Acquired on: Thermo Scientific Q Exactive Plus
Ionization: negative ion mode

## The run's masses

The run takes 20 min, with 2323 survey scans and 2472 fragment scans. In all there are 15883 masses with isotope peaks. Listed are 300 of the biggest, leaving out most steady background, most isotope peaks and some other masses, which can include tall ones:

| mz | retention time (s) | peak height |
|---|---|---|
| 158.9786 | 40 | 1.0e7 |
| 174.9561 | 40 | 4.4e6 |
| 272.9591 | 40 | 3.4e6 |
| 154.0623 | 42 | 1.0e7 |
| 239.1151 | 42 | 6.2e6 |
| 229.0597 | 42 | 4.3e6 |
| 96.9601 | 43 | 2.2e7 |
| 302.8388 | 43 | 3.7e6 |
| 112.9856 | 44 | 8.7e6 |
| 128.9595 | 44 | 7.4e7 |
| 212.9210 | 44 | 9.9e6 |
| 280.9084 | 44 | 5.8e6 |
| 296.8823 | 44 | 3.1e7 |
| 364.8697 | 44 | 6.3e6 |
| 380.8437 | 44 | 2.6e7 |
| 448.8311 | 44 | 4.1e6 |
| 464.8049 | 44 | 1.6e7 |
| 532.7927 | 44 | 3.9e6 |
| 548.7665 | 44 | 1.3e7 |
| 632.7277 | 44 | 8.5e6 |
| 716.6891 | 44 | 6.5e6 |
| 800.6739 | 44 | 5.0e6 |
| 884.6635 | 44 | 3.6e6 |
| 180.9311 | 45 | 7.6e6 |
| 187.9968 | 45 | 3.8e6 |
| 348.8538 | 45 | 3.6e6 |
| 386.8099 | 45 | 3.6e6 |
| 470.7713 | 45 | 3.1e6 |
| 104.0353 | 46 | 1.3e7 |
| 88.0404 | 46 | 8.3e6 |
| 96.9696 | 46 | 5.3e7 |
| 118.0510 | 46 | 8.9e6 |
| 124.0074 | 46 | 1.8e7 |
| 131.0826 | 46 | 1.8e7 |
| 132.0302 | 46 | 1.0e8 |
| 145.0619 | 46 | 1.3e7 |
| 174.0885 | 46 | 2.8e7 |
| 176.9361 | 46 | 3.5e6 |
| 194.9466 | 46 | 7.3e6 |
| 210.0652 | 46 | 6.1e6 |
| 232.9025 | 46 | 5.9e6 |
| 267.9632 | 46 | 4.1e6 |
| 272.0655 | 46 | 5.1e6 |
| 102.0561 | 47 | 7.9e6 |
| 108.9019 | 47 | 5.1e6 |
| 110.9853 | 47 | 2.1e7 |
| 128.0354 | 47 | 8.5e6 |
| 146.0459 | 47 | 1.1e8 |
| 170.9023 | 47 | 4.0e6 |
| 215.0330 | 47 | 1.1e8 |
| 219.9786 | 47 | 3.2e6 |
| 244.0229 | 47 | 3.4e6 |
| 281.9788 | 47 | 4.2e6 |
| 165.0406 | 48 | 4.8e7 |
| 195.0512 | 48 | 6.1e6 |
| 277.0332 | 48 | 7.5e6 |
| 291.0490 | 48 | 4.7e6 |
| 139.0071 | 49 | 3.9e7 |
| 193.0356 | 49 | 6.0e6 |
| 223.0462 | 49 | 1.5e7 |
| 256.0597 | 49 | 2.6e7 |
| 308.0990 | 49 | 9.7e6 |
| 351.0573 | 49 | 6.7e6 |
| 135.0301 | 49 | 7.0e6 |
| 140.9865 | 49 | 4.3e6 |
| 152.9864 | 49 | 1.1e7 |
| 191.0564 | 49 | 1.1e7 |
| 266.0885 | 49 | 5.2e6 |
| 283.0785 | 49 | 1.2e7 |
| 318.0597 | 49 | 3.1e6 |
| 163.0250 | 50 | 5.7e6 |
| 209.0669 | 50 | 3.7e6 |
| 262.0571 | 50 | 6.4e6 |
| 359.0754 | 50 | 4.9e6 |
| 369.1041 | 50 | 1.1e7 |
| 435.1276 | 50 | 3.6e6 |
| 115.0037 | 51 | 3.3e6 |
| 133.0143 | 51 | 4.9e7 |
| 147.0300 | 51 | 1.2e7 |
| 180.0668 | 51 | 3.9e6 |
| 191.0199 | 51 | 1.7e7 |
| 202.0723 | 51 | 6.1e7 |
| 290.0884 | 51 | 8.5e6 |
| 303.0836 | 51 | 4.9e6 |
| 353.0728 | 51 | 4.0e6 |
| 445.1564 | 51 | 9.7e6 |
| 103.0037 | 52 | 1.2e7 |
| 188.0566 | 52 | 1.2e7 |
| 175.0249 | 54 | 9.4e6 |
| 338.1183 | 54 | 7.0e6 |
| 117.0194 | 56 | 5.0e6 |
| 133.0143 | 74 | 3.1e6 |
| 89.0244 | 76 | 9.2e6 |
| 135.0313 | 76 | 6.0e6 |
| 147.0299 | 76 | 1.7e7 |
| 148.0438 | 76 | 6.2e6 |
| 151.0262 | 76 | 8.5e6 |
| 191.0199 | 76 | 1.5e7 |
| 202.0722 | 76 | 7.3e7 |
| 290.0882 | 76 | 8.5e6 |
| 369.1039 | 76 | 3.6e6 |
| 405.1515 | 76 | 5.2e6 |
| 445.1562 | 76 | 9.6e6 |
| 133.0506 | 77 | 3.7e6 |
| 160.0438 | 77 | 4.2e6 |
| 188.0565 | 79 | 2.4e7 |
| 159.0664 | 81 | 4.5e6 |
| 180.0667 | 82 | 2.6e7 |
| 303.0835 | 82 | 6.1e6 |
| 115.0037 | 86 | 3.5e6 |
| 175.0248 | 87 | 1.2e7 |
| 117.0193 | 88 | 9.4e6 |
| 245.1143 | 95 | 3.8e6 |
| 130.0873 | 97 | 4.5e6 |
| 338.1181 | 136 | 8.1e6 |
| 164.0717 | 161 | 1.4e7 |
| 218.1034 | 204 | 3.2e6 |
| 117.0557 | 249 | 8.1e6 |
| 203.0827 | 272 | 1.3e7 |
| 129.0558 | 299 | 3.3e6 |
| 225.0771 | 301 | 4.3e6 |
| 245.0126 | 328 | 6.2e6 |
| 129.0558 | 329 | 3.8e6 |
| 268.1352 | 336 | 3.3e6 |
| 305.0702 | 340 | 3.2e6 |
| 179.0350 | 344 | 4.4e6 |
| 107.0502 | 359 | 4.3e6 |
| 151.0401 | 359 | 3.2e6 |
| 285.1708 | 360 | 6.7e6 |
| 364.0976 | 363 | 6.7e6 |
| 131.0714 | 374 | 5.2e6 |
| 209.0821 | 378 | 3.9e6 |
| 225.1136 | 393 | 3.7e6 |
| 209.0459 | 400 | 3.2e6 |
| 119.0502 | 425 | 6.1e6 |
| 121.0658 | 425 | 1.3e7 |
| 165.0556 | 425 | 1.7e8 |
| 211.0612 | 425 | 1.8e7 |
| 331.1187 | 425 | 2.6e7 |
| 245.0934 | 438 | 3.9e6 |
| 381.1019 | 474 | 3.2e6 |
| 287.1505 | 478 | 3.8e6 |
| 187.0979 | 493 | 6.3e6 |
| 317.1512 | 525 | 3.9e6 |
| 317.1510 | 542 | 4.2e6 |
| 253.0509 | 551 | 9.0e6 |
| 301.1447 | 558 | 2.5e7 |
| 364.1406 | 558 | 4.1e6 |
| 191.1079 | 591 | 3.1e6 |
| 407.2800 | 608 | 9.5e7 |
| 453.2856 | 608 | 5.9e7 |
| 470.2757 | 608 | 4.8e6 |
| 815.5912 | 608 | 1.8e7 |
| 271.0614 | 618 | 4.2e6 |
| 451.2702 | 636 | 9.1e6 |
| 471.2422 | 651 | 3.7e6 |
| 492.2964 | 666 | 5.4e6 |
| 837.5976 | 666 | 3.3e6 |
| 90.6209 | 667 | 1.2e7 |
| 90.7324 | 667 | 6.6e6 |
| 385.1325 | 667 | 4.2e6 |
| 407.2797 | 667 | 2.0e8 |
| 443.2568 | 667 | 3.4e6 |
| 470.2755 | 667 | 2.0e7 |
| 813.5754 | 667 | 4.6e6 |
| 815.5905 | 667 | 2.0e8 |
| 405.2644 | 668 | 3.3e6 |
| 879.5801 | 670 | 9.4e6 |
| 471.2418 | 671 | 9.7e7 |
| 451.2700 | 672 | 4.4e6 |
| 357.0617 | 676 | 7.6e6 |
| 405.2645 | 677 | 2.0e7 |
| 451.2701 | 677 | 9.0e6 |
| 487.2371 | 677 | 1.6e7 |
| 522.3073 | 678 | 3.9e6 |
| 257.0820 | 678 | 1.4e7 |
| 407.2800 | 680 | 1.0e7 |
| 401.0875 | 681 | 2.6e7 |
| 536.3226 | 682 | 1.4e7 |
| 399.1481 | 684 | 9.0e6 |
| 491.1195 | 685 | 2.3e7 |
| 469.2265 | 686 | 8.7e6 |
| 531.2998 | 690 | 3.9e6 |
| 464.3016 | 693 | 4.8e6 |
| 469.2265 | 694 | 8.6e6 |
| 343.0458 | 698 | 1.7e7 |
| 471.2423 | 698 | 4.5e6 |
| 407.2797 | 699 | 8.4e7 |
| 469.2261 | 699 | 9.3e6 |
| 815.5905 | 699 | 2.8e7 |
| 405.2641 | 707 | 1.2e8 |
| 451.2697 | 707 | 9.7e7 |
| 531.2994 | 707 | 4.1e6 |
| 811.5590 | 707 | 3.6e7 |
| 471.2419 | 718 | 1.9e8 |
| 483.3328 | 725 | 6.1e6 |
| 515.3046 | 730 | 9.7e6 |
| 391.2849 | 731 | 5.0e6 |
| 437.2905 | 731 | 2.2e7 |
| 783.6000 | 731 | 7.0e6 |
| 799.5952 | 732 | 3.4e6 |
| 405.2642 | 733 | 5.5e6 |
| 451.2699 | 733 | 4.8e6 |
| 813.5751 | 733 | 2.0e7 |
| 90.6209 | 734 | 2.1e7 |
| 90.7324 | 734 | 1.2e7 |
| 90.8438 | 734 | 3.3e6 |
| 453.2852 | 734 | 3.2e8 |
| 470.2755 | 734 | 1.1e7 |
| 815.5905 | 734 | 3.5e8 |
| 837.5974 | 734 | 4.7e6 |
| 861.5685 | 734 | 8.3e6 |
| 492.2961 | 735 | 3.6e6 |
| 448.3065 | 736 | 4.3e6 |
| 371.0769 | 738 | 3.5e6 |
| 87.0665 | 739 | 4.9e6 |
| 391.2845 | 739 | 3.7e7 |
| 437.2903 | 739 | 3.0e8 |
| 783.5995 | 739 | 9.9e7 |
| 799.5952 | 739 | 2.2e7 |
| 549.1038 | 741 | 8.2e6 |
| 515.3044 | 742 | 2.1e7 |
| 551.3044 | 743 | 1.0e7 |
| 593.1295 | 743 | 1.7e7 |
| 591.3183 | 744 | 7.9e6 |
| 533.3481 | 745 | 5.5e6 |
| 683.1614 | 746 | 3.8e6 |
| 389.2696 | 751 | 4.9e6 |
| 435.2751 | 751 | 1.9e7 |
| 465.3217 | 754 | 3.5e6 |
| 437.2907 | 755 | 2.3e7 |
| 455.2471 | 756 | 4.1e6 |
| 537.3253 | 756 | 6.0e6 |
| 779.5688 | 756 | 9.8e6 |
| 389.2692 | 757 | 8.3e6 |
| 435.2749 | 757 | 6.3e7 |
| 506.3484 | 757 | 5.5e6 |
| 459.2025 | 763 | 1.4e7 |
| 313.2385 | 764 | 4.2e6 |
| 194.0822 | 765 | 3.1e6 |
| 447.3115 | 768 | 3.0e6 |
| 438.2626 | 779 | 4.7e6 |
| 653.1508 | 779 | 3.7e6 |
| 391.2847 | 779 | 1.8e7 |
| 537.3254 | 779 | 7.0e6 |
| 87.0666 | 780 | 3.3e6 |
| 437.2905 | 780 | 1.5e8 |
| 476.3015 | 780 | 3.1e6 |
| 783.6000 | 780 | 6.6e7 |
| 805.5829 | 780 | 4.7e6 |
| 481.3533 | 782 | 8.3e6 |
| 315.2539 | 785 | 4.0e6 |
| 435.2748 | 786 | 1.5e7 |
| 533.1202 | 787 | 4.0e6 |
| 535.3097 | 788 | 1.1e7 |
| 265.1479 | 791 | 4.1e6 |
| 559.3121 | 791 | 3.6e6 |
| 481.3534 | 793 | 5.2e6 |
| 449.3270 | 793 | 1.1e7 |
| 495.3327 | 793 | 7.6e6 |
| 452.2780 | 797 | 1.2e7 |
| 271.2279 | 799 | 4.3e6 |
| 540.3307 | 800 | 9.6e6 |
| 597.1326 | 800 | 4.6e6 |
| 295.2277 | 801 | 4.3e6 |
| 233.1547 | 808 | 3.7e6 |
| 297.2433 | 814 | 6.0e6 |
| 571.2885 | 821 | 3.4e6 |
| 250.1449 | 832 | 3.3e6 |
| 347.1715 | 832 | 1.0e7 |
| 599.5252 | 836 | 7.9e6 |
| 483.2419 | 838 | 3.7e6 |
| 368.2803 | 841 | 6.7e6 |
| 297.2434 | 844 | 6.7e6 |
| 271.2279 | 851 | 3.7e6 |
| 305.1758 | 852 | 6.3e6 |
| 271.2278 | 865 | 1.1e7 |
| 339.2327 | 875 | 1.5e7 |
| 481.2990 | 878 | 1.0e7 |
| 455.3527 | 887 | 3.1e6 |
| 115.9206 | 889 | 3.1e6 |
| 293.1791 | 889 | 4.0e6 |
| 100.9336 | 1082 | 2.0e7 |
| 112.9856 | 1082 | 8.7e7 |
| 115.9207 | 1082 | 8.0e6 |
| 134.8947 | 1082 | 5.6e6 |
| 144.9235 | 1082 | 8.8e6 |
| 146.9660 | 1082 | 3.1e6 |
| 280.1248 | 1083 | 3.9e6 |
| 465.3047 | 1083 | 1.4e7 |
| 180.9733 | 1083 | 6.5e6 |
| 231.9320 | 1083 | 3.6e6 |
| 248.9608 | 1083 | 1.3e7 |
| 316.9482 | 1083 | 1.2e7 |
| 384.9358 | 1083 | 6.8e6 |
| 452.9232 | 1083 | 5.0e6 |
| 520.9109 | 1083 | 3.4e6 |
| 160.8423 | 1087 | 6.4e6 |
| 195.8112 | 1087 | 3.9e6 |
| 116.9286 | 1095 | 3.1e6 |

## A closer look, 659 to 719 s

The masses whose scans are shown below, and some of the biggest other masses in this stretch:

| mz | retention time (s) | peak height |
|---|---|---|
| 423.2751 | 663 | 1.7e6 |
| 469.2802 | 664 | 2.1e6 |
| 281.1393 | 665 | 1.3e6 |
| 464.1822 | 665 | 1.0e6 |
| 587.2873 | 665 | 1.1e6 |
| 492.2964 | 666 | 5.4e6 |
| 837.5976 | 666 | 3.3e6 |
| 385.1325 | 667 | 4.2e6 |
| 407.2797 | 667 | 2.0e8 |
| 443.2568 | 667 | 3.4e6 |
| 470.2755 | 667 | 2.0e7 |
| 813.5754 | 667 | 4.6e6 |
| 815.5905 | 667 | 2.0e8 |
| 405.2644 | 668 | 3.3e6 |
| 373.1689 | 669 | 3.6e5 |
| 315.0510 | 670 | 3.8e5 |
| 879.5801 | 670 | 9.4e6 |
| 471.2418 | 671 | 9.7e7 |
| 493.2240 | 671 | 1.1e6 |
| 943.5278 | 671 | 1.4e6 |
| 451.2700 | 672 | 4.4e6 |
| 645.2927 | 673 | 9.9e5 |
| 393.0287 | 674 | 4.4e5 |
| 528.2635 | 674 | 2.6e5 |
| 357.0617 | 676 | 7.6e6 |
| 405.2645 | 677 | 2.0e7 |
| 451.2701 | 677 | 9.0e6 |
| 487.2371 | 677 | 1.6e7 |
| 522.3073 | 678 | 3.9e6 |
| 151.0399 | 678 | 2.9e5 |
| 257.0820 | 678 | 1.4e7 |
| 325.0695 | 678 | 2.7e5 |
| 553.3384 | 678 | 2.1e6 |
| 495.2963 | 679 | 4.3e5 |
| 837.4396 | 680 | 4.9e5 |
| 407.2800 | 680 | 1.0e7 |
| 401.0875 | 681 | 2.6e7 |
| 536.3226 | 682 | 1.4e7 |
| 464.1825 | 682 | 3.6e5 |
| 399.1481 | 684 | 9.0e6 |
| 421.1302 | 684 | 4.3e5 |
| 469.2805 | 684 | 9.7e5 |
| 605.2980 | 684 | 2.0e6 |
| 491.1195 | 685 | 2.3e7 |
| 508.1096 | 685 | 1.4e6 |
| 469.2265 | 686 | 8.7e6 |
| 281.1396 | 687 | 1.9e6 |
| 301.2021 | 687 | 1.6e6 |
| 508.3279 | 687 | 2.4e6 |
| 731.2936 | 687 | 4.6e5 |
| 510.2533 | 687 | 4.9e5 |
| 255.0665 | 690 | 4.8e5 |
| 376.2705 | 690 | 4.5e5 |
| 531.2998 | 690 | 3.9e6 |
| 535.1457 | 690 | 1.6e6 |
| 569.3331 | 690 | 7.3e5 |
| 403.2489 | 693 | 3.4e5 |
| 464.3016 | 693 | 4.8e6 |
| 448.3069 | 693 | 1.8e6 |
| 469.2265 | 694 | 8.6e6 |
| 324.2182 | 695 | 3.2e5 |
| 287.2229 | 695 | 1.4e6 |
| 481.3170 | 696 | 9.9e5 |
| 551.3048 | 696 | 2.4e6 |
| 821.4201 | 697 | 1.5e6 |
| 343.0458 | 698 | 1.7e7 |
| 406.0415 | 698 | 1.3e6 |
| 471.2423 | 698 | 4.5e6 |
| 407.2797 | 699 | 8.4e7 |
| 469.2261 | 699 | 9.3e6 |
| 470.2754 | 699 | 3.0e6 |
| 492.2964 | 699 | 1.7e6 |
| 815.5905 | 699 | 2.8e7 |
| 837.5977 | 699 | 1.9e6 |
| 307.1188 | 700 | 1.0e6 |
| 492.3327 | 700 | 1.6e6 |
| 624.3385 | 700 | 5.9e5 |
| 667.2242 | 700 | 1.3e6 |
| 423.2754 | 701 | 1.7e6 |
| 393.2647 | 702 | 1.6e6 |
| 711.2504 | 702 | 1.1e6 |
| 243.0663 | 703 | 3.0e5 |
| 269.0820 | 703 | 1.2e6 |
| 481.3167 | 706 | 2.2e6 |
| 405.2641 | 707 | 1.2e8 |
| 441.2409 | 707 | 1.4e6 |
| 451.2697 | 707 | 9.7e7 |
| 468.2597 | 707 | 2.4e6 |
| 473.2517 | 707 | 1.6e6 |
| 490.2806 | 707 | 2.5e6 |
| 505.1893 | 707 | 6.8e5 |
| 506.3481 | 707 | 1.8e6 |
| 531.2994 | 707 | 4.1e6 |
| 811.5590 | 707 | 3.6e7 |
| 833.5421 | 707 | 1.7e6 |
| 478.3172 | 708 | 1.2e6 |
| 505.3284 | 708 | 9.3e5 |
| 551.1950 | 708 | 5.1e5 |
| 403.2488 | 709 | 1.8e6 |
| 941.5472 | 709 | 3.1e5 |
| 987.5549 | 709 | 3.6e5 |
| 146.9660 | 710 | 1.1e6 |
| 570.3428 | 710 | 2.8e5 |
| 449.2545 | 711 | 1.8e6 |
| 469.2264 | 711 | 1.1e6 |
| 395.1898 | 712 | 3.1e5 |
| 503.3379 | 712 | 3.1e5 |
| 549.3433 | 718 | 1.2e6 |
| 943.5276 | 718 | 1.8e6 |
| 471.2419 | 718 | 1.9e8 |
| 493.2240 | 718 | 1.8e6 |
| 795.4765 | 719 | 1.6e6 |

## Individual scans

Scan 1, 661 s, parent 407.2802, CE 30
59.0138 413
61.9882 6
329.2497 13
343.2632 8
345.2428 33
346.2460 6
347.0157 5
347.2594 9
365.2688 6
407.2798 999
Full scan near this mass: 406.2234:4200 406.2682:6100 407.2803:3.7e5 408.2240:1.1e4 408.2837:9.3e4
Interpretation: The ion is C24H39O5-. (p = 1.00). Class: Steroids and steroid derivatives.
Peaks: 59.0138 C2H3O2-; 345.2428 C22H33O3- (C2H6O2 lost); 407.2798 C24H39O5- precursor

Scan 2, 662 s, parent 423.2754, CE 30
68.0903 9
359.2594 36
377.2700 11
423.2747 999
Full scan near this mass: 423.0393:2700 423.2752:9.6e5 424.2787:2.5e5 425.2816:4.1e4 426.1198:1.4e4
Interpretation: The ion is C24H39O6-. (p = 0.99).
Peaks: 359.2594 C23H35O3- (CH2O2 + H2O lost); 377.2700 C23H37O4- (CH2O2 lost); 423.2747 C24H39O6- precursor

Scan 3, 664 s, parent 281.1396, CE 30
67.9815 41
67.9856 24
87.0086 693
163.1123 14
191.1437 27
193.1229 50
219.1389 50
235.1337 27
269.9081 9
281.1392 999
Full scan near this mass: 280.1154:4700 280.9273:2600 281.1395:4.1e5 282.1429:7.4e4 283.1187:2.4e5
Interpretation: Ion C15H21O5-, likely [M-H]- of C15H22O5; structure open. (p = 0.98). Class: Prenol lipids.
Peaks: 87.0086 C3H3O3-; 193.1229 C12H17O2- (C3H4O3 lost); 219.1389 C14H19O2- (CH2O3 lost); 281.1392 C15H21O5- precursor

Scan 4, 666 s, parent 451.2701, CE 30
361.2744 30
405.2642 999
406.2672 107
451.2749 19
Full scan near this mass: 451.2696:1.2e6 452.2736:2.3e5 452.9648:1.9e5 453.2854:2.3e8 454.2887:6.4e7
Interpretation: The ion is C25H39O7-. (p = 1.00). Class: Steroids and steroid derivatives.
Peaks: 405.2642 C24H37O5- (CH2O2 lost); 451.2749 C25H39O7- precursor

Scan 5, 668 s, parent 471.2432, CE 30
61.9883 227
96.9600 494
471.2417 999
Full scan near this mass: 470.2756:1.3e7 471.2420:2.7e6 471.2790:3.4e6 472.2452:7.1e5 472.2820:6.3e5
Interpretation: The ion is C24H39O7S-. (p = 1.00). Class: Steroids and steroid derivatives.
Peaks: 96.9600 HO4S-; 471.2417 C24H39O7S- precursor

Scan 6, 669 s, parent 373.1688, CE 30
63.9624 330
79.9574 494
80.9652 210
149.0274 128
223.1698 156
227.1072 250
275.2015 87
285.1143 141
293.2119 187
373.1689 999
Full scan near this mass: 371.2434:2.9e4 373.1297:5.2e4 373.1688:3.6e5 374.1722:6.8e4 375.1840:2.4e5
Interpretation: Ion C18H29O6S-, likely [M-H]- of C18H30O6S; structure open. (p = 0.97).
Peaks: 80.9652 HO3S-; 149.0274 C5H9O3S-; 223.1698 C14H23O2-; 227.1072 C15H15O2-; 275.2015 C18H27O2- (H2O4S lost); 293.2119 C18H29O3- (SO3 lost); 373.1689 C18H29O6S- precursor

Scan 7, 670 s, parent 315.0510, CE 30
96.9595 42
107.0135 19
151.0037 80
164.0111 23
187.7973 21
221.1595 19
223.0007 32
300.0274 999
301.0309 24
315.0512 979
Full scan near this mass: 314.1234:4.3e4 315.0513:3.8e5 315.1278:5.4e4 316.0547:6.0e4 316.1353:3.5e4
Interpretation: Likely Isorhamnetin, COc1cc(-c2oc3cc(O)cc(O)c3c(=O)c2O)ccc1O or a close isomer (C16H12O7, [M-H]-). (p = 0.78). Class: Flavonoids.
Possible structures for C16H12O7 [M-H]- (probability): Isorhamnetin, COc1cc(-c2oc3cc(O)cc(O)c3c(=O)c2O)ccc1O 0.35; Tamarixetin, COc1ccc(-c2oc3cc(O)cc(O)c3c(=O)c2O)cc1O 0.14; 3-O-methylquercetin, COc1c(-c2ccc(O)c(O)c2)oc2cc(O)cc(O)c2c1=O 0.03; none of these 0.48
Peaks: 300.0274 C15H8O7-•; 315.0512 C16H11O7- precursor

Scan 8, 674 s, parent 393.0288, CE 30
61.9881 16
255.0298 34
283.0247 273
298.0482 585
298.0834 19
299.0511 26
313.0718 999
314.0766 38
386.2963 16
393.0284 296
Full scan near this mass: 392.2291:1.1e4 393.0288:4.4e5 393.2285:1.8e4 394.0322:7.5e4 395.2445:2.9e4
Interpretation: Ion C17H13O9S-, likely [M-H]- of C17H14O9S; structure open. (p = 0.97).
Peaks: 298.0482 C16H10O6-•; 313.0718 C17H13O6- (SO3 lost); 393.0284 C17H13O9S- precursor

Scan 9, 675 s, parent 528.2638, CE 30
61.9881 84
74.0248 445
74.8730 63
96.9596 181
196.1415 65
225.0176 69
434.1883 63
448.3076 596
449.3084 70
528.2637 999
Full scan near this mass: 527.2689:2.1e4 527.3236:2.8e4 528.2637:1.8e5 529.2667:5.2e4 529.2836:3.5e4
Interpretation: The ion is C26H42NO8S-. (p = 1.00). Class: Steroids and steroid derivatives.
Peaks: 74.0248 C2H4NO2-; 96.9596 HO4S-; 448.3076 C26H42NO5- (SO3 lost); 528.2637 C26H42NO8S- precursor

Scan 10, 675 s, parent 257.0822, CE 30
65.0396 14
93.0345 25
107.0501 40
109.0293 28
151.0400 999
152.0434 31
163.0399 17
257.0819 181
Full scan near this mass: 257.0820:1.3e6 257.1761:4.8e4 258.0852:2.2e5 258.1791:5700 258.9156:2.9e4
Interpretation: The ion is C15H13O4-. (p = 1.00). Class: Linear 1,3-diarylpropanoids.
Peaks: 107.0501 C7H7O-; 151.0400 C8H7O3-; 257.0819 C15H13O4- precursor

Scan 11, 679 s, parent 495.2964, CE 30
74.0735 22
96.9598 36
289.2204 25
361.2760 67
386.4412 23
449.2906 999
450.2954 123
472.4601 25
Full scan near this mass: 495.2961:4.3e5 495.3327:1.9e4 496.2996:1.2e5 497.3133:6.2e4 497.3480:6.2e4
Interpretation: The ion is C27H43O8-. (p = 0.99).
Peaks: 449.2906 C26H41O6- (CH2O2 lost)

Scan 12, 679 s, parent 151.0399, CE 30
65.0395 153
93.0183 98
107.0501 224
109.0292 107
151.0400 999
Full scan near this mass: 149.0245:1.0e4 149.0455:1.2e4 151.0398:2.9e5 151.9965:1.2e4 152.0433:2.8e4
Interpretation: Ion C8H7O3-, likely [M-H]- of C8H8O3; structure open. (p = 0.95).
Possible structures for C8H8O3 [M-H]- (probability): 2',4'-dihydroxyacetophenone, CC(=O)c1ccc(O)cc1O 0.34; 3',5'-Dihydroxyacetophenone, CC(=O)c1cc(O)cc(O)c1 0.09; Mandelic acid, O=C(O)C(O)c1ccccc1 0.06; none of these 0.51
Peaks: 65.0395 C5H5- (C3H2O3 lost); 107.0501 C7H7O- (CO2 lost); 109.0292 C6H5O2- (C2H2O lost); 151.0400 C8H7O3- precursor

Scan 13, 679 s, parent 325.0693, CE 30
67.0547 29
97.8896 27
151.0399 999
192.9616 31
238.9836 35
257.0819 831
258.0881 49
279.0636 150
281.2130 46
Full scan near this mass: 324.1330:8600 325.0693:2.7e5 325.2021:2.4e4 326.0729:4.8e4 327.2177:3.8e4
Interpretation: The ion is C16H14NaO6-. (p = 0.92). Class: Linear 1,3-diarylpropanoids. This ion alone may not settle the call.
Peaks: 151.0399 C8H7O3-; 257.0819 C15H13O4- (CHNaO2 lost); 279.0636 C15H12NaO4- (CH2O2 lost)

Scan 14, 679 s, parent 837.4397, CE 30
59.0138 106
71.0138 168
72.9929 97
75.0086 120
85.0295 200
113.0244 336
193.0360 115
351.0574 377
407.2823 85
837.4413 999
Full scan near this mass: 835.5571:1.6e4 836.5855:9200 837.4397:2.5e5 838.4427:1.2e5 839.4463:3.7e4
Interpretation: No annotation.

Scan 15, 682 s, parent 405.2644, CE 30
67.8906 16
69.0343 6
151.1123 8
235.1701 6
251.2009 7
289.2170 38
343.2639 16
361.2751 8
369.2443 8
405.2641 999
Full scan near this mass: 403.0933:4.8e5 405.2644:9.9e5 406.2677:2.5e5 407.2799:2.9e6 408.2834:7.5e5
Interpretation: The ion is C24H37O5-. (p = 0.97).
Peaks: 69.0343 C4H5O-; 151.1123 C10H15O-; 235.1701 C15H23O2-; 251.2009 C16H27O2-; 289.2170 C19H29O2-; 343.2639 C23H35O2- (CH2O3 lost); 361.2751 C23H37O3- (CO2 lost); 369.2443 C24H33O3- (2 H2O lost); 405.2641 C24H37O5- precursor

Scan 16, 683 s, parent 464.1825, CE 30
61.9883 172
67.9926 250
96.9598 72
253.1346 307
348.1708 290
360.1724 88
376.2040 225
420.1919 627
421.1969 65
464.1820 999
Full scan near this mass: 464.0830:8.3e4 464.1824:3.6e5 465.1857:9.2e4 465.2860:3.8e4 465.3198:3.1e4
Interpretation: The ion is C25H26N3O6-. (p = 0.99). Class: Tetrapyrroles and derivatives.
Peaks: 253.1346 C16H17N2O-; 348.1708 C21H22N3O2-; 360.1724 C22H22N3O2-; 376.2040 C23H26N3O2- (C2O4 lost); 420.1919 C24H26N3O4- (CO2 lost); 464.1820 C25H26N3O6- precursor

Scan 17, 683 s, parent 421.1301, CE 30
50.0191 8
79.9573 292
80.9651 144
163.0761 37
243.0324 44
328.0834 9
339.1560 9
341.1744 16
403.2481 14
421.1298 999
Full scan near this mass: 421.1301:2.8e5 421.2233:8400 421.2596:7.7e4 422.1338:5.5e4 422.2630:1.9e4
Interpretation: Ion C19H26NaO7S-, likely [M+Na-2H]- of C19H28O7S; structure open. (p = 0.92). Class: Benzopyrans. This ion alone may not settle the call.
Peaks: 80.9651 HO3S-; 163.0761 C10H11O2-; 243.0324 C10H11O5S-; 341.1744 C19H26NaO4- (SO3 lost); 421.1298 C19H26NaO7S- precursor

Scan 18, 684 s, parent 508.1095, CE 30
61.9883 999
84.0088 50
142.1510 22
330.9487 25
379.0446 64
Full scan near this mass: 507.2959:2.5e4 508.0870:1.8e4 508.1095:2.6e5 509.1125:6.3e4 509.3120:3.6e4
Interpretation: Formula only (level 4): ion C22H22NO13-; adduct uncertain.
Peaks: 84.0088 C3H2NO2-; 379.0446 C20H11O8-

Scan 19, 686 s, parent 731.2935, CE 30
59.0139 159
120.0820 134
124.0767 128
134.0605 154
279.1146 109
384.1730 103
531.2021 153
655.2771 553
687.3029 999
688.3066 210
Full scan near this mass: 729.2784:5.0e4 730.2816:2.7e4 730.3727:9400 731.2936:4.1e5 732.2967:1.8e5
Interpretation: Mass differences fit CO2 to 687.3029. Tentative formulas, best first: C38H43N4O11-, score 0.12.

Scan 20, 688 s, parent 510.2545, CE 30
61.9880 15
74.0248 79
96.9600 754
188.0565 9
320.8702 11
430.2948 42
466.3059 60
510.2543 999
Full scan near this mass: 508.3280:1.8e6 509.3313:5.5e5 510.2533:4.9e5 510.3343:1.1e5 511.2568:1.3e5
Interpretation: Ion C26H40NO7S-, likely [M-H]- of C26H41NO7S; structure open. (p = 0.99). Class: Steroids and steroid derivatives.
Possible structures for C26H41NO7S [M-H]- (probability): CC(CCC(=O)NCC(=O)O)C1CCC2C3CC=C4CC(OS(=O)(=O)O)CCC4(C)C3CCC12C 0.49; none of these 0.51
Peaks: 74.0248 C2H4NO2-; 96.9600 HO4S-; 430.2948 C26H40NO4- (SO3 lost); 510.2543 C26H40NO7S- precursor

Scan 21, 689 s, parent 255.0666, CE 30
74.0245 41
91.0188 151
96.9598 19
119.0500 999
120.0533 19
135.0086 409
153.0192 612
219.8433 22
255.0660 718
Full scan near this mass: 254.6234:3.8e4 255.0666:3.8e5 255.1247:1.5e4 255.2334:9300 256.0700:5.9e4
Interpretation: The ion is C15H11O4-. (p = 1.00).
Peaks: 119.0500 C8H7O-; 153.0192 C7H5O4-; 255.0660 C15H11O4- precursor

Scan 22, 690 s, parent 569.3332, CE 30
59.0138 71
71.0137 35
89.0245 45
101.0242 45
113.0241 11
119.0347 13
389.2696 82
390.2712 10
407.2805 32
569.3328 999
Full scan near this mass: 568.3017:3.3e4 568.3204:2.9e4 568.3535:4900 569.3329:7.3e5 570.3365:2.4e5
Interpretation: The ion is C30H49O10-. (p = 1.00). Class: Steroids and steroid derivatives.
Peaks: 59.0138 C2H3O2-; 71.0137 C3H3O2-; 89.0245 C3H5O3-; 101.0242 C4H5O3-; 113.0241 C5H5O3-; 119.0347 C4H7O4-; 389.2696 C24H37O4-; 407.2805 C24H39O5-; 569.3328 C30H49O10- precursor

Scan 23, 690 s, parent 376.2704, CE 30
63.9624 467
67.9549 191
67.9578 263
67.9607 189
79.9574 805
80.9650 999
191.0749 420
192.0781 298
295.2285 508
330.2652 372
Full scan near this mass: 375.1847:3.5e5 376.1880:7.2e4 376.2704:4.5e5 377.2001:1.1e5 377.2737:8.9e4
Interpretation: Best ion formula, uncertain: C19H38NO6-.

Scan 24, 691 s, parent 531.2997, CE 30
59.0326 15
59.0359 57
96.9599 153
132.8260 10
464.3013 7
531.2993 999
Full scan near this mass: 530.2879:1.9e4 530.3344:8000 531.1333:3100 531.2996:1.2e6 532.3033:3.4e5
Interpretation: Ion C27H47O8S-, likely [M-H]- of C27H48O8S; structure open. (p = 0.95). Class: Steroids and steroid derivatives.
Possible structures for C27H48O8S [M-H]- (probability): CC(C)C(O)CCC(C)C1CC(OS(=O)(=O)O)C2C3CC(O)C4(O)CC(O)CCC4(C)C3CCC12C 0.15; 5b-Cyprinol sulfate, CC(CCCC(CO)COS(=O)(=O)O)C1CCC2C3C(O)CC4CC(O)CCC4(C)C3CC(O)C12C 0.09; CC(C)CCCC(C)C1C(OS(=O)(=O)O)C(O)C2C3CC(O)C4(O)CC(O)CCC4(C)C3CCC21C 0.07; CC(CCCC(C)C1CC(O)C2C3CC(O)C4(O)CC(O)CCC4(C)C3CCC12C)COS(=O)(=O)O 0.04; CC(CO)CCCC(C)C1CC(OS(=O)(=O)O)C2C3CC(O)C4(O)CC(O)CCC4(C)C3CCC12C 0.04; none of these 0.61
Peaks: 96.9599 HO4S-; 531.2993 C27H47O8S- precursor

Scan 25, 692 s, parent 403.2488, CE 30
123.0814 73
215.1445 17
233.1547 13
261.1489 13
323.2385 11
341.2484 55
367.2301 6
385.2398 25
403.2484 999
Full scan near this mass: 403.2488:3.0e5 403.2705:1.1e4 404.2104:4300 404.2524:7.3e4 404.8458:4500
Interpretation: Ion C24H35O5-, likely [M-H]- of C24H36O5; structure open. (p = 0.99). Class: Steroids and steroid derivatives.
Possible structures for C24H36O5 [M-H]- (probability): 7alpha,12alpha-dihydroxy-3-oxochol-4-en-24-oate, CC(CCC(=O)O)C1CCC2C3C(O)CC4=CC(=O)CCC4(C)C3CC(O)C12C 0.37; CC(CCC(=O)O)C1CCC2C3C(O)CC4=CC(=O)CCC4(C)C3(O)CCC12C 0.06; CCCC(C(=O)O)C1CCC2C3C(O)CC4=CC(=O)CCC4(C)C3CC(O)C12C 0.04; none of these 0.53
Peaks: 123.0814 C8H11O-; 215.1445 C15H19O-; 233.1547 C15H21O2-; 261.1489 C16H21O3-; 323.2385 C23H31O- (CH4O4 lost); 341.2484 C23H33O2- (CH2O3 lost); 403.2484 C24H35O5- precursor

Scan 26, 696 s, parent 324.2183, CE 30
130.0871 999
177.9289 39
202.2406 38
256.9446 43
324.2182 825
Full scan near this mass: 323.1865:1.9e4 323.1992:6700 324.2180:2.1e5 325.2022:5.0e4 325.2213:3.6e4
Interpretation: The ion is C18H30NO4-. (p = 0.97).
Possible structures for C18H31NO4 [M-H]- (probability): N-<9,10-dihydrojasmonoyl>-(S)-isoleucine, CCCCCC1C(=O)CCC1CC(=O)NC(C(=O)O)C(C)CC 0.06; N-[[3-Hydroxy-2-(2-pentenyl)cyclopentyl]acetyl]isoleucine, CCC=CCC1C(O)CCC1CC(=O)NC(C(=O)O)C(C)CC 0.04; none of these 0.90
Peaks: 130.0871 C6H12NO2-; 324.2182 C18H30NO4- precursor

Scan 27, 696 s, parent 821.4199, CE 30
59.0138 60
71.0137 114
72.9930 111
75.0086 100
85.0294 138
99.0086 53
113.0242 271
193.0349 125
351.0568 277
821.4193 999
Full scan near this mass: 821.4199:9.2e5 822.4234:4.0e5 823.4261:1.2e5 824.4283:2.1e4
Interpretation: Best ion formula, uncertain: C39H65O18-. (p = 0.55).
Peaks: 59.0138 C2H3O2-; 71.0137 C3H3O2-; 72.9930 C2HO3-; 75.0086 C2H3O3-; 85.0294 C4H5O2-; 99.0086 C4H3O3-; 113.0242 C5H5O3-; 193.0349 C6H9O7-; 351.0568 C12H15O12-; 821.4193 C39H65O18- precursor

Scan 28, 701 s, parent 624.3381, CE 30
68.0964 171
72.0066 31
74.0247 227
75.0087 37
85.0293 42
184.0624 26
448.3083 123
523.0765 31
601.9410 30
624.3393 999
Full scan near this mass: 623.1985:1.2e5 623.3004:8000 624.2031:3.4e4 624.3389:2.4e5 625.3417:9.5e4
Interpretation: Ion C32H50NO11-, likely [M-H]- of C32H51NO11; structure open. (p = 0.92). Class: Steroids and steroid derivatives. This scan alone may not settle the call.
Possible structures for C32H51NO11 [M-H]- (probability): Glycochenodeoxycholic acid 3-glucuronide, CC(CCC(=O)NCC(=O)O)C1CCC2C3C(O)CC4CC(OC5OC(C(=O)O)C(O)C(O)C5O)CCC4(C)C3CCC12C 0.17; CC(CCC(=O)NCC(=O)O)C1CCC2C3CCC4CC(OC5OC(C(=O)O)C(O)C(O)C5O)CCC4(C)C3CC(O)C12C (in silico) 0.04; none of these 0.79
Peaks: 74.0247 C2H4NO2-; 75.0087 C2H3O3-; 85.0293 C4H5O2-; 448.3083 C26H42NO5-; 624.3393 C32H50NO11- precursor

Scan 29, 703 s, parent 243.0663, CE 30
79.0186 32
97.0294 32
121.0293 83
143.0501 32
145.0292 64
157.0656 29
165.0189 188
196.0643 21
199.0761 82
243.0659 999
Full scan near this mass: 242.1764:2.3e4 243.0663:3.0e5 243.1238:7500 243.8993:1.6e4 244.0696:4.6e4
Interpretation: The ion is C14H11O4-. (p = 1.00). Class: Benzene and substituted derivatives.
Peaks: 79.0186 C5H3O-; 97.0294 C5H5O2-; 121.0293 C7H5O2-; 143.0501 C10H7O-; 145.0292 C9H5O2- (C5H6O2 lost); 157.0656 C11H9O- (C3H2O3 lost); 165.0189 C8H5O4- (C6H6 lost); 199.0761 C13H11O2- (CO2 lost); 243.0659 C14H11O4- precursor

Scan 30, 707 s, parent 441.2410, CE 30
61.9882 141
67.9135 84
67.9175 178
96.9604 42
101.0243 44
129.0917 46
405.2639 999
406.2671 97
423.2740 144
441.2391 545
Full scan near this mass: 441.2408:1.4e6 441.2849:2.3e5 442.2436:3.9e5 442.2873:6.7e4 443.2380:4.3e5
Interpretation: The ion is C24H38ClO5-. (p = 0.98). Class: Steroids and steroid derivatives. This ion alone may not settle the call.
Peaks: 101.0243 C4H5O3-; 129.0917 C7H13O2-; 405.2639 C24H37O5- (HCl lost); 441.2391 C24H38ClO5- precursor

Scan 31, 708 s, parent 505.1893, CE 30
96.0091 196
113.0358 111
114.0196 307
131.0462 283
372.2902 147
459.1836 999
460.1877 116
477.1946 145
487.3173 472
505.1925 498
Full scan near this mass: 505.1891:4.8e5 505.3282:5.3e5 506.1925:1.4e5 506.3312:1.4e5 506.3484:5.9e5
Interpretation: Mass differences fit CH2O2 to 459.1836. The spectrum may be mixed.

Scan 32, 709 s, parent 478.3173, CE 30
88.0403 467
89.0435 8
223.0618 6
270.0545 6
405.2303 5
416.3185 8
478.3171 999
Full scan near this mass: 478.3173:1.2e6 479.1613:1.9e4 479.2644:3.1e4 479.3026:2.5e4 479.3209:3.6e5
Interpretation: Tentatively Cholylsarcosine, CC(CCC(=O)N(C)CC(=O)O)C1CCC2C3C(O)CC4CC(O)CCC4(C)C3CC(O)C12C or a related isomer (C27H45NO6, [M-H]-). (p = 0.51). Class: Steroids and steroid derivatives.
Possible structures for C27H45NO6 [M-H]- (probability): Cholylsarcosine, CC(CCC(=O)N(C)CC(=O)O)C1CCC2C3C(O)CC4CC(O)CCC4(C)C3CC(O)C12C 0.13; Ala-CA, CC(NC(=O)CCC(C)C1CCC2C3C(O)CC4CC(O)CCC4(C)C3CC(O)C12C)C(=O)O 0.05; none of these 0.82
Peaks: 88.0403 C3H6NO2-; 478.3171 C27H44NO6- precursor

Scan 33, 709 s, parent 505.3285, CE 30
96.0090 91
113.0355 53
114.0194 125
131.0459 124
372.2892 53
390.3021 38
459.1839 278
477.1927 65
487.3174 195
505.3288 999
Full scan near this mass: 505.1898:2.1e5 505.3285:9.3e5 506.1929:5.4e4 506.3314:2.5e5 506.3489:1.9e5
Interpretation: The ion is C28H45N2O6-. (p = 1.00). Class: Steroids and steroid derivatives.
Peaks: 96.0090 C4H2NO2-; 113.0355 C4H5N2O2-; 114.0194 C4H4NO3-; 131.0459 C4H7N2O3-; 372.2892 C24H38NO2-; 390.3021 C24H40NO3-; 487.3174 C28H43N2O5- (H2O lost); 505.3288 C28H45N2O6- precursor

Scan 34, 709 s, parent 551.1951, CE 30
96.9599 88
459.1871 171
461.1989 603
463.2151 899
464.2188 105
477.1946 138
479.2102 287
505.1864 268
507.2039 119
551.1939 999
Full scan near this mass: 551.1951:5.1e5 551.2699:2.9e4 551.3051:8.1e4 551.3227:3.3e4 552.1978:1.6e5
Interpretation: Mass differences fit CO2 to 507.2039, C2H2O3 to 477.1946.

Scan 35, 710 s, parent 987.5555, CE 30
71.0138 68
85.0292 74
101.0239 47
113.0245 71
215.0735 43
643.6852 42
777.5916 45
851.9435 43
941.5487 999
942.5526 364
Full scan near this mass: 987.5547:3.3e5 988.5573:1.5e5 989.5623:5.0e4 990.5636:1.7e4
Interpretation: Best ion formula, uncertain: C50H83O19-. This ion alone may not settle the call. (p = 0.89).
Peaks: 71.0138 C3H3O2-; 85.0292 C4H5O2-; 101.0239 C4H5O3-; 113.0245 C5H5O3-; 941.5487 C49H81O17- (CH2O2 lost)

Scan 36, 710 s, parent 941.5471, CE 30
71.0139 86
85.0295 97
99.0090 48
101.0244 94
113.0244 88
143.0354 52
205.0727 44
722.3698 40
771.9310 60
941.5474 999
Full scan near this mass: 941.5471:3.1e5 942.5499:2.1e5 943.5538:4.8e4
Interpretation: Comes out with scan 35, which has this ion among its fragments, so it may be a piece formed before the scan. From this scan alone: Best ion formula, uncertain: C49H81O17-. (p = 0.69).
Peaks: 71.0139 C3H3O2-; 85.0295 C4H5O2-; 99.0090 C4H3O3-; 101.0244 C4H5O3-; 113.0244 C5H5O3-; 143.0354 C6H7O4-; 722.3698 C34H58O16-•; 941.5474 C49H81O17- precursor

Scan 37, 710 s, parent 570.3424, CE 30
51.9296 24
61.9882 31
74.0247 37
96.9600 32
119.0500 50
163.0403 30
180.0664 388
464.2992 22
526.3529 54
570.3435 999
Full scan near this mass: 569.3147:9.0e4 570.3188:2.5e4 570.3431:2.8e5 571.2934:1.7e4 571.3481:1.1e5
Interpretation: The ion is C33H48NO7-. (p = 1.00). Class: Steroids and steroid derivatives.
Peaks: 74.0247 C2H4NO2-; 119.0500 C8H7O-; 163.0403 C9H7O3-; 180.0664 C9H10NO3-; 526.3529 C32H48NO5- (CO2 lost); 570.3435 C33H48NO7- precursor

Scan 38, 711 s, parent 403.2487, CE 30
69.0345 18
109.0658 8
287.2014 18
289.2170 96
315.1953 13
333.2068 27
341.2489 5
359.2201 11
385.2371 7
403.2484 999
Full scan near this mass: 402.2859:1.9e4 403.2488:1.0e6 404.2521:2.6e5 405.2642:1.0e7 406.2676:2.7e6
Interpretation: The ion is C24H35O5-. (p = 1.00). Class: Steroids and steroid derivatives.
Peaks: 69.0345 C4H5O-; 109.0658 C7H9O-; 287.2014 C19H27O2-; 289.2170 C19H29O2-; 315.1953 C20H27O3- (C4H8O2 lost); 333.2068 C20H29O4- (C4H6O lost); 341.2489 C23H33O2- (CH2O3 lost); 385.2371 C24H33O4- (H2O lost); 403.2484 C24H35O5- precursor

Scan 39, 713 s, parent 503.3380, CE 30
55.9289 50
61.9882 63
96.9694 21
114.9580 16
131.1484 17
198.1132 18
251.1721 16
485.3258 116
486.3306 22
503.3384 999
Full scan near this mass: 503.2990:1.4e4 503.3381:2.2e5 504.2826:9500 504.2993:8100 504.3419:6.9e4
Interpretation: Best ion formula, uncertain: C30H47O6-.

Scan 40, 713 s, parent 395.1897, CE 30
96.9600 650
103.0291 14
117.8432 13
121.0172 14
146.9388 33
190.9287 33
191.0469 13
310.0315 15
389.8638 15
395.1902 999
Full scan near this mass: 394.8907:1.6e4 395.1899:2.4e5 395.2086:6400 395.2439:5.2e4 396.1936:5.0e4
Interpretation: [M-H]- of C21H32O5S; best candidate, uncertain: pregnenolone sulfate, CC(=O)C1CCC2C3CC=C4CC(OS(=O)(=O)O)CCC4(C)C3CCC12C. This scan alone may not settle the call. (p = 0.57).
Possible structures for C21H32O5S [M-H]- (probability): pregnenolone sulfate, CC(=O)C1CCC2C3CC=C4CC(OS(=O)(=O)O)CCC4(C)C3CCC12C 0.57; none of these 0.43
Peaks: 96.9600 HO4S-; 395.1902 C21H31O5S- precursor

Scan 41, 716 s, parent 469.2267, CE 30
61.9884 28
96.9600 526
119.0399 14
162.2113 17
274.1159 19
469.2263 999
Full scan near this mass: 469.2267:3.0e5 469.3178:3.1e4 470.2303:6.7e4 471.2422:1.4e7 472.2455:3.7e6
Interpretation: Ion C24H37O7S-, likely [M-H]- of C24H38O7S; structure open. (p = 0.73). Class: Steroids and steroid derivatives. This scan alone may not settle the call.
Peaks: 96.9600 HO4S-; 469.2263 C24H37O7S- precursor

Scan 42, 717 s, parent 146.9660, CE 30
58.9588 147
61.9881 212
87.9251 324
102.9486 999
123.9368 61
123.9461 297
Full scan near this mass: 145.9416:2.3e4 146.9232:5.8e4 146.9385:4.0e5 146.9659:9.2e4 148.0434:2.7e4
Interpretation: Reads as inorganic or metal-containing ion. (p = 0.80) The spectrum may be mixed.

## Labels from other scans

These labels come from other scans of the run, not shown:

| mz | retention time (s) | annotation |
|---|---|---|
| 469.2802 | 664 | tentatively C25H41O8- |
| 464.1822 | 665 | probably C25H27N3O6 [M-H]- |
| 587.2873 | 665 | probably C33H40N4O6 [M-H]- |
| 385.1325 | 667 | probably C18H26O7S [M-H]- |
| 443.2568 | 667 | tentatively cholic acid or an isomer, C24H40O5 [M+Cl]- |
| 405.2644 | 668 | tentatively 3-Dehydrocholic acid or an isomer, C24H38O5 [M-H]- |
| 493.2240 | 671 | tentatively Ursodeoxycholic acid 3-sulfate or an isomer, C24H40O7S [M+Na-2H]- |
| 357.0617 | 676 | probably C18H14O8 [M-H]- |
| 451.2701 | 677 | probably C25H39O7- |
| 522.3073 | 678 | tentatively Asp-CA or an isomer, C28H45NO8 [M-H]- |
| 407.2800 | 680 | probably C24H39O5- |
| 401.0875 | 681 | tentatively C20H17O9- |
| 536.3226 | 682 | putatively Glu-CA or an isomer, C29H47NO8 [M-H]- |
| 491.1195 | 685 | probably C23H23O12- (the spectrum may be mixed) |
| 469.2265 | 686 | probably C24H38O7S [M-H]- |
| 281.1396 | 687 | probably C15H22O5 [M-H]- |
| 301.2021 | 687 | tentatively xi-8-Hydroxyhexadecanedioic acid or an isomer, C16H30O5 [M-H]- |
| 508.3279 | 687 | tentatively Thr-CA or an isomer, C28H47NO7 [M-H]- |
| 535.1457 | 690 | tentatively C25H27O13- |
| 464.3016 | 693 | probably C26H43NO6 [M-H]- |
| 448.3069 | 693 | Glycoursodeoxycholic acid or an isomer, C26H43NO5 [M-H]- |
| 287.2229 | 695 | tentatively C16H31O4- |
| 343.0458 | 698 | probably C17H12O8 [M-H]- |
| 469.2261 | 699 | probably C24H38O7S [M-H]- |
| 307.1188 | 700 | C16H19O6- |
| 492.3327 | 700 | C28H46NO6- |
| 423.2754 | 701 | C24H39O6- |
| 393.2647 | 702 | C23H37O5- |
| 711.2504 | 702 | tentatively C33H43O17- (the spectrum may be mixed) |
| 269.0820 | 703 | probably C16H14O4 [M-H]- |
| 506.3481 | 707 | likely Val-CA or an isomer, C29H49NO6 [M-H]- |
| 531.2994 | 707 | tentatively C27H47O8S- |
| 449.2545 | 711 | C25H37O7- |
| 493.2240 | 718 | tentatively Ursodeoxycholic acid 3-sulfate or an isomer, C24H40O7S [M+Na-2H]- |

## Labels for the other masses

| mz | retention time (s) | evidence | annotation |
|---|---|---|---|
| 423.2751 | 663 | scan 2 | C24H39O6- |
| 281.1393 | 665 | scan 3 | probably C15H22O5 [M-H]- |
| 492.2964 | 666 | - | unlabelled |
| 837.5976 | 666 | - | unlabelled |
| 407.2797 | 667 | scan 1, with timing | probably [M-H]- of the molecule that gives 443.2568 (tentatively cholic acid or an isomer) |
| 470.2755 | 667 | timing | probably [M+NO3]- of the molecule that gives 443.2568 (tentatively cholic acid or an isomer) |
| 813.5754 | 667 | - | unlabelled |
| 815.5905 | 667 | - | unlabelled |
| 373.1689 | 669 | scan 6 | probably C18H30O6S [M-H]- |
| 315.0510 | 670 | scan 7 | likely Isorhamnetin or an isomer, C16H12O7 [M-H]- |
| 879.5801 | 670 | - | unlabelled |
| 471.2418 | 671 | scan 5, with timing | probably [M-H]- of the molecule that gives 493.2240 (tentatively Ursodeoxycholic acid 3-sulfate or an isomer) |
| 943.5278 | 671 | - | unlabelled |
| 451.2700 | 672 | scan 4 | C25H39O7- |
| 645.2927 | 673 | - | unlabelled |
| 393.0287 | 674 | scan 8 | probably C17H14O9S [M-H]- |
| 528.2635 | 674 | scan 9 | C26H42NO8S- |
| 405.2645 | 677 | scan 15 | C24H37O5- |
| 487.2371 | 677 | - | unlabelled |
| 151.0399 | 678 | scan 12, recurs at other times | probably C8H8O3 [M-H]- (perhaps background, or a peak's tail) |
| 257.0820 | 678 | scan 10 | C15H13O4- |
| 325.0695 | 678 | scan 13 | probably C16H14NaO6- |
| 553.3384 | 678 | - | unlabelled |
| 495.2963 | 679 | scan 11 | C27H43O8- |
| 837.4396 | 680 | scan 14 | unlabelled |
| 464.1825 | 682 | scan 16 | C25H26N3O6- |
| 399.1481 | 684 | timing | probably [M-H]- of the molecule that gives 421.1302 (C19H28O7S) |
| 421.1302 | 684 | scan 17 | probably C19H28O7S [M+Na-2H]- |
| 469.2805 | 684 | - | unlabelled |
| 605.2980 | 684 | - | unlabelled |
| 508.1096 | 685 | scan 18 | C22H22NO13- |
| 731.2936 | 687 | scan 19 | unlabelled |
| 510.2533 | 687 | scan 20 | probably C26H41NO7S [M-H]- |
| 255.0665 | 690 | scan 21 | C15H11O4- |
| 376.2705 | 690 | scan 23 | tentatively C19H38NO6- |
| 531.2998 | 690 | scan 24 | probably C27H48O8S [M-H]- |
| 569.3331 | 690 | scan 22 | C30H49O10- |
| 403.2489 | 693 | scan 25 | probably C24H36O5 [M-H]- |
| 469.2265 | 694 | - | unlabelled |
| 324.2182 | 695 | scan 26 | C18H30NO4- |
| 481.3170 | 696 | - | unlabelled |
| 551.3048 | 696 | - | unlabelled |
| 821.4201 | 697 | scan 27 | tentatively C39H65O18- |
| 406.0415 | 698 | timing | probably [M+NO3]- of the molecule that gives 343.0458 (C17H12O8) |
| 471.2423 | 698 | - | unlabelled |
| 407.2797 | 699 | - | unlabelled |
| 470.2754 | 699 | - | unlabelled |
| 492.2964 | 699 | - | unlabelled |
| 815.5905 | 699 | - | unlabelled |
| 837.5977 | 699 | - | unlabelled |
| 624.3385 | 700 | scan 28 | probably C32H51NO11 [M-H]- |
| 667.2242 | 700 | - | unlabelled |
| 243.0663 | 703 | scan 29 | C14H11O4- |
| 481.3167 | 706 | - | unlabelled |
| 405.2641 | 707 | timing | probably [M-H]- of the molecule that gives 441.2409 (C24H38O5) |
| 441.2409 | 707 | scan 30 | probably C24H38ClO5-, which with 405.2641, 451.2697, 468.2597 and 473.2517 fits [M+Cl]- of C24H38O5 |
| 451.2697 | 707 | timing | probably [M+HCOO]- of the molecule that gives 441.2409 (C24H38O5) |
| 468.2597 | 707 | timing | probably [M+NO3]- of the molecule that gives 441.2409 (C24H38O5) |
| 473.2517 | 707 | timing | probably [M-H+HCOONa]- of the molecule that gives 441.2409 (C24H38O5) |
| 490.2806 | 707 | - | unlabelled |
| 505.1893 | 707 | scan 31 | unlabelled |
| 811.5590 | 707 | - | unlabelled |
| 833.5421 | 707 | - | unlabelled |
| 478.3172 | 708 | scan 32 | tentatively Cholylsarcosine or an isomer, C27H45NO6 [M-H]- |
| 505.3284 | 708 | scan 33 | C28H45N2O6- |
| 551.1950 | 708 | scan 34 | unlabelled |
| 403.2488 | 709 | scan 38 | C24H35O5- |
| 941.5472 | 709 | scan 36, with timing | C49H81O17-, probably an in-source fragment of the molecule that gives 987.5549 (tentatively C50H83O19-) |
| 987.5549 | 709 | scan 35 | tentatively C50H83O19- |
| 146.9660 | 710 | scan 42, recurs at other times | probably an inorganic or metal-containing ion (perhaps background, or a peak's tail) |
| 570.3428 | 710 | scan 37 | C33H48NO7- |
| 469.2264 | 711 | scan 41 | probably C24H38O7S [M-H]- |
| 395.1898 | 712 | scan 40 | tentatively pregnenolone sulfate, C21H32O5S [M-H]- |
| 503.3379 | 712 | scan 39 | tentatively C30H47O6- |
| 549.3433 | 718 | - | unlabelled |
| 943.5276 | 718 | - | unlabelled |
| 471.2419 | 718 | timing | probably [M-H]- of the molecule that gives 493.2240 (tentatively Ursodeoxycholic acid 3-sulfate or an isomer) |
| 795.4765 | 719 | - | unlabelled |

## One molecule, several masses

- At 667 s, 3 masses probably come from one molecule, tentatively cholic acid or an isomer (C24H40O5): 443.2568 [M+Cl]-, 407.2797 [M-H]- and 470.2755 [M+NO3]-.
- At 671 s, 2 masses probably come from one molecule, tentatively Ursodeoxycholic acid 3-sulfate or an isomer (C24H40O7S): 493.2240 [M+Na-2H]- and 471.2418 [M-H]-.
- At 684 s, 2 masses probably come from one molecule, C19H28O7S: 421.1302 [M+Na-2H]- and 399.1481 [M-H]-.
- At 698 s, 2 masses probably come from one molecule, C17H12O8: 343.0458 [M-H]- and 406.0415 [M+NO3]-.
- At 707 s, 5 masses probably come from one molecule, C24H38O5: 441.2409 [M+Cl]-, 405.2641 [M-H]-, 451.2697 [M+HCOO]-, 468.2597 [M+NO3]- and 473.2517 [M-H+HCOONa]-.
- At 718 s, 2 masses probably come from one molecule, tentatively Ursodeoxycholic acid 3-sulfate or an isomer (C24H40O7S): 493.2240 [M+Na-2H]- and 471.2419 [M-H]-.